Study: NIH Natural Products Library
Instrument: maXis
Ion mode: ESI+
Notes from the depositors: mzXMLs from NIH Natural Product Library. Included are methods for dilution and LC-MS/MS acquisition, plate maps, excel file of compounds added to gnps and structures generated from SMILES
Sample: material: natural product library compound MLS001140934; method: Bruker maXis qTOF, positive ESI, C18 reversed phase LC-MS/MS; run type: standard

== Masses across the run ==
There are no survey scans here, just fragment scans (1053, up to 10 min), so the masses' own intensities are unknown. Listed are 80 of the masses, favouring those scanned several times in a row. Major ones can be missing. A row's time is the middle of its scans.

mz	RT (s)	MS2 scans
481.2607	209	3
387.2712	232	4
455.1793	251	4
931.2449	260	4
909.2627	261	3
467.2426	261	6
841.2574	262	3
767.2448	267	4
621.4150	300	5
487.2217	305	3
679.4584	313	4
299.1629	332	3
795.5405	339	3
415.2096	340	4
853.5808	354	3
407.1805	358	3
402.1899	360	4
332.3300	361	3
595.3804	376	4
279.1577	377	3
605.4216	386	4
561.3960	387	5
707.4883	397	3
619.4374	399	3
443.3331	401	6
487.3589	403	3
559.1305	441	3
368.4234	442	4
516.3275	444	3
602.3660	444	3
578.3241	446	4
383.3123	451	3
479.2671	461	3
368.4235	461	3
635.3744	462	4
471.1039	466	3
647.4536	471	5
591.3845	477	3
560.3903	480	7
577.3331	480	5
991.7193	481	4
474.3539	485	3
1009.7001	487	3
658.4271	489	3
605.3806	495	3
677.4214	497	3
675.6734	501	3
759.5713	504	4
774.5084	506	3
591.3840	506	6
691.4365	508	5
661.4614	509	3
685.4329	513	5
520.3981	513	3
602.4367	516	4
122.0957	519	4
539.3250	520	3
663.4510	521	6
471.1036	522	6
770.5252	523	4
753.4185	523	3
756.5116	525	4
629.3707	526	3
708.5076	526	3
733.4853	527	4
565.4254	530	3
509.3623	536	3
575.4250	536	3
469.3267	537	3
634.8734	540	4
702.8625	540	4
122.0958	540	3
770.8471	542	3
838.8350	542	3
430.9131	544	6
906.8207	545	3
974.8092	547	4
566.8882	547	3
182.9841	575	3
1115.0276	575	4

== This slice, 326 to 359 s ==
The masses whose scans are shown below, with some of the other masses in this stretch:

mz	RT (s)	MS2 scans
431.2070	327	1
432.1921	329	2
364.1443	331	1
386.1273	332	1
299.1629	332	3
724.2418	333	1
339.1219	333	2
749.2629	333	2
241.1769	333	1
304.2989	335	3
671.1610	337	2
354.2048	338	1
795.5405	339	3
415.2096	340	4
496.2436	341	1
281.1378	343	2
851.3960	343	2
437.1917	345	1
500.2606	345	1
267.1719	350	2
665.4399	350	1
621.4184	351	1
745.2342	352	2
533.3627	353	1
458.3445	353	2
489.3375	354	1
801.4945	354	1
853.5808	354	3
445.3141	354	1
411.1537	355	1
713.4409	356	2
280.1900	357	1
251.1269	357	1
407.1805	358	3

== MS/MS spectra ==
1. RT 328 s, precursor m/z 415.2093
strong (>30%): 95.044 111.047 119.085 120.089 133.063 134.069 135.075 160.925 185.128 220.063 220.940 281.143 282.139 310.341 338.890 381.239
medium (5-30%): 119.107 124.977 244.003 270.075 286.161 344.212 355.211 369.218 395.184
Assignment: Best ion formula, uncertain: C24H31O6+. A better scan would help confirm this. Some main peaks are unassigned, so the spectrum may be mixed.

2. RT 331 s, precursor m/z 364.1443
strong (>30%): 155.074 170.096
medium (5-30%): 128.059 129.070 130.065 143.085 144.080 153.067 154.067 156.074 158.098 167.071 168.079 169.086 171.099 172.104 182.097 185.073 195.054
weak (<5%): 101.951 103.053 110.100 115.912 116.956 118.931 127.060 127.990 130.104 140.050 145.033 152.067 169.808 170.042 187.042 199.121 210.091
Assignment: [M+H]+ of C21H18FN3O2; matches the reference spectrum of CCC1c2[nH]c3ccccc3c2Cc2c(O)n(-c3ccc(F)cc3)c(=O)n21. A positional isomer or stereoisomer could give the same spectrum.

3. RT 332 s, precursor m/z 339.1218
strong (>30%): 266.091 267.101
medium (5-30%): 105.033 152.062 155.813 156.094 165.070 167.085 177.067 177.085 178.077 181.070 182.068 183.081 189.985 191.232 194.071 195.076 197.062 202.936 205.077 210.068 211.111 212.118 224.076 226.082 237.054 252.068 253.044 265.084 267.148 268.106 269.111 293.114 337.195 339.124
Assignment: Peaks explained: 267.101 C17H15O3+, 265.084 C17H13O3+, 165.070 C13H9+. C20H19O5+; most likely C20H18O5 as [M+H]+. No structure assigned.
Structure candidates for C20H18O5 [M+H]+, most likely first:
  2-(6-ethyl-2-oxo-4-phenylchromen-7-yl)oxypropanoic acid, CCc1cc2c(-c3ccccc3)cc(=O)oc2cc1OC(C)C(=O)O, p=44%
  other, p=56%

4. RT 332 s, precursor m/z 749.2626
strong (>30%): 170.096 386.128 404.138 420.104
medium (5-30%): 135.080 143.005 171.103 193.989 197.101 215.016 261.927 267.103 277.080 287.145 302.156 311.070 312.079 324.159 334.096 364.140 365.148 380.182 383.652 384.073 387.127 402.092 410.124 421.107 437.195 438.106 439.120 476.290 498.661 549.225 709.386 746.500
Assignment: Comes out with scan 2, and the two masses fit one molecule, C21H18FN3O2, as [M+H]+ there and [2M+Na]+ here. [2M+Na]+ of C21H18FN3O2; best candidate, uncertain: CCC1c2[nH]c3ccccc3c2Cc2c(O)n(-c3ccc(F)cc3)c(=O)n21. Likely class: Indoles and derivatives. Another ion of the same compound would help confirm this.

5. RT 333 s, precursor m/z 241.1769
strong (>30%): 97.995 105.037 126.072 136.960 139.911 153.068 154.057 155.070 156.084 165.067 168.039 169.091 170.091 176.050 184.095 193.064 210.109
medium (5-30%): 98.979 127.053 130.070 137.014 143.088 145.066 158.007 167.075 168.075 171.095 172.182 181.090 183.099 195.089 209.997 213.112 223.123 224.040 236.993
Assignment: By mass alone: 172.182 C9H22N3+.

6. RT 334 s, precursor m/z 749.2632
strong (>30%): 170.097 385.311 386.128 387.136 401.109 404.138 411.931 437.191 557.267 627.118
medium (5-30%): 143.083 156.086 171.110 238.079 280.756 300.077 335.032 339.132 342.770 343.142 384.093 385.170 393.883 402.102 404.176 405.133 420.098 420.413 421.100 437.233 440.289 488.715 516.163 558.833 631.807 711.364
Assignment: Appears at about the same time as scan 2, and the two masses fit one molecule, C21H18FN3O2, as [M+H]+ there and [2M+Na]+ here. [2M+Na]+ of C21H18FN3O2; best candidate, uncertain: CCC1c2[nH]c3ccccc3c2Cc2c(O)n(-c3ccc(F)cc3)c(=O)n21. Likely class: Indoles and derivatives. Another ion of the same compound would help confirm this.

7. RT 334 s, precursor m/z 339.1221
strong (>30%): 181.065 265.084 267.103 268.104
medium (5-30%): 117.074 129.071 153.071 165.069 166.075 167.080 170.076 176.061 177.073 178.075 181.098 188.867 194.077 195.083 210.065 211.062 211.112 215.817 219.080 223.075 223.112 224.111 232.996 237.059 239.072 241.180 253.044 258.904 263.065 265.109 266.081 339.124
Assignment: Assigned product ions: 267.103 C17H15O3+, 265.084 C17H13O3+. C20H19O5+; most likely C20H18O5 as [M+H]+. No structure assigned.

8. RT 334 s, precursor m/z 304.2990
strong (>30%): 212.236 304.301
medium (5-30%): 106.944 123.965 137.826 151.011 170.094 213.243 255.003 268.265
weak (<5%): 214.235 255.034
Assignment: Best ion formula, uncertain: C21H38N+.

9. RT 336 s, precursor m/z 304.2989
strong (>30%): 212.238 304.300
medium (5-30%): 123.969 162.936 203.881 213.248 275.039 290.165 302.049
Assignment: Best ion formula, uncertain: C21H38N+. Likely class: Benzene and substituted derivatives.

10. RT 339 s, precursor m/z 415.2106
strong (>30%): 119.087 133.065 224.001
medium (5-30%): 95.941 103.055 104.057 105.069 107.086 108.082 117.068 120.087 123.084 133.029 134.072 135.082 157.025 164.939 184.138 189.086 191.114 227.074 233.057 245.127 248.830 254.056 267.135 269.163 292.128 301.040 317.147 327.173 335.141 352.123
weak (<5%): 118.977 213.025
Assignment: Best ion formula, uncertain: C24H31O6+.

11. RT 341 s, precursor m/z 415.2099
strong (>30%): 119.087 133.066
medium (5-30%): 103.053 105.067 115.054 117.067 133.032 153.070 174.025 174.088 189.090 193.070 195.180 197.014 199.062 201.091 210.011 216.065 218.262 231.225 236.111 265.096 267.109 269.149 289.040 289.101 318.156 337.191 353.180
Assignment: Best ion formula, uncertain: C24H31O6+.
Structure candidates, most likely first:
  Schizandrin, COc1cc2c(c(OC)c1OC)-c1c(cc(OC)c(OC)c1OC)CC(C)(O)C(C)C2 as [M+H-H2O]+, p=9%
  CCc1ccc(C2OC3COC(c4ccc(CC)cc4)OC3C(C(O)CO)O2)cc1 as [M+H]+, p=6%
  Dimethyldibenzylidene sorbitol, Cc1ccc(C2OC3COC(c4ccc(C)c(C)c4)OC3C(C(O)CO)O2)cc1C as [M+H]+, p=5%
  other, p=80%

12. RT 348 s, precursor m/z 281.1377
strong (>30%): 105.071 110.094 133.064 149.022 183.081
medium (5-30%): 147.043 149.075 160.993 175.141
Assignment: Best ion formula, uncertain: C15H21O5+.

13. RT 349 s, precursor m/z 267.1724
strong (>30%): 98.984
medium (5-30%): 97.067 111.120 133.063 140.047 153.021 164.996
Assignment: C12H28O4P+; most likely C12H27O4P as [M+H]+. No structure assigned. Likely class: Organic phosphoric acids and derivatives.
Structure candidates for C12H27O4P [M+H]+, most likely first:
  Tributyl phosphate, CCCCOP(=O)(OCCCC)OCCCC, p=18%
  Triisobutyl phosphate, CC(C)COP(=O)(OCC(C)C)OCC(C)C, p=4%
  other, p=78%

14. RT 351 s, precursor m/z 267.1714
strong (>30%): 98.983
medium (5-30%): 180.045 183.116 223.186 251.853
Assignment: Fragment formulas: 183.116 C7H20O3P+, 98.983 H4O4P+. Composition C12H28O4P+; not identified further.
Structure candidates for C12H27O4P [M+H]+, most likely first:
  Triisobutyl phosphate, CC(C)COP(=O)(OCC(C)C)OCC(C)C, p=10%
  Tributyl phosphate, CCCCOP(=O)(OCCCC)OCCCC, p=5%
  other, p=85%

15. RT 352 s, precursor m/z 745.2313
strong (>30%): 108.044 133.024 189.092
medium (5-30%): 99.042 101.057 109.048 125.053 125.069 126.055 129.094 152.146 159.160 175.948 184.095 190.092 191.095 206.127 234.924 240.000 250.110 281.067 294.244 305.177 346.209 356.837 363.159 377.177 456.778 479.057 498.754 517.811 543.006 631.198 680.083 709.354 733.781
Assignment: By mass alone: 159.160 C7H19N4+, 152.146 C10H18N+.

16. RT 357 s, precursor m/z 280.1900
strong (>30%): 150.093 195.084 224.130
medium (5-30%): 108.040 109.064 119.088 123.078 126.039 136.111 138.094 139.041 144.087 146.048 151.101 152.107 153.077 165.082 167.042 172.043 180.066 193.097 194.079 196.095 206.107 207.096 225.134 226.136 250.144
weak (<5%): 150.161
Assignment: Losses from the precursor: C4H8 to 224.130. Assigned product ions: 224.130 C12H18NO3+, 196.095 C10H14NO3+, 180.066 C9H10NO3+, 152.107 C9H14NO+, 150.093 C9H12NO+, 109.064 C7H9O+. C16H26NO3+; most likely C16H25NO3 as [M+H]+. No structure assigned.

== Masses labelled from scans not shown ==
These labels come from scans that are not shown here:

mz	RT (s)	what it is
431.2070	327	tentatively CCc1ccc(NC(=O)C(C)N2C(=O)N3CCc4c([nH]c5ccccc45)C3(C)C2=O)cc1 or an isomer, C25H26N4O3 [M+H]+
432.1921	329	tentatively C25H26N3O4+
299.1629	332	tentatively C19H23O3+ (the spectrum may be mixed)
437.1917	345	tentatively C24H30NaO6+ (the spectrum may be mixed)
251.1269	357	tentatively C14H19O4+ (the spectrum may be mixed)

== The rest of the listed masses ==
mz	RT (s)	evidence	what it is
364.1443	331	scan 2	putatively CCC1c2[nH]c3ccccc3c2Cc2c(O)n(-c3ccc(F)cc3)c(=O)n21, C21H18FN3O2 [M+H]+
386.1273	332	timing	probably [M+Na]+ of the molecule that gives 364.1443 (C21H18FN3O2)
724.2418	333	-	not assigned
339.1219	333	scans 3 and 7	probably C20H18O5 [M+H]+
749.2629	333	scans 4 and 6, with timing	probably [2M+Na]+ of the molecule that gives 364.1443 (C21H18FN3O2)
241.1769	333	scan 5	not assigned
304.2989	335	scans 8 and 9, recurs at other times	tentatively C21H38N+ (perhaps background, or a peak's tail)
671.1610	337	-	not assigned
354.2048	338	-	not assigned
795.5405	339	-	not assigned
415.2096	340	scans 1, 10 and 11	tentatively C24H31O6+ (the spectrum may be mixed)
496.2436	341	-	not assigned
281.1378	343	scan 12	tentatively C15H21O5+
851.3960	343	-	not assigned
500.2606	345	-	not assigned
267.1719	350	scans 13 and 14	probably C12H27O4P [M+H]+
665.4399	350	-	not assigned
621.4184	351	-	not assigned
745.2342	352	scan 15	not assigned
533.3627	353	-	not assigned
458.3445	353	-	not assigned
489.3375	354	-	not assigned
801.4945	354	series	likely an ethoxylated polymer, in a series 44.026 Da apart in neutral mass
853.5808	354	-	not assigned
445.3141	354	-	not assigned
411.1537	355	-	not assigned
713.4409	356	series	likely an ethoxylated polymer, in a series 44.026 Da apart in neutral mass
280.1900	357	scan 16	probably C16H25NO3 [M+H]+
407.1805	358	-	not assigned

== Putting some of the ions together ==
- At 331 s, 3 masses probably come from one molecule, putatively CCC1c2[nH]c3ccccc3c2Cc2c(O)n(-c3ccc(F)cc3)c(=O)n21 (C21H18FN3O2): 364.1443 [M+H]+, 386.1273 [M+Na]+ and 749.2629 [2M+Na]+.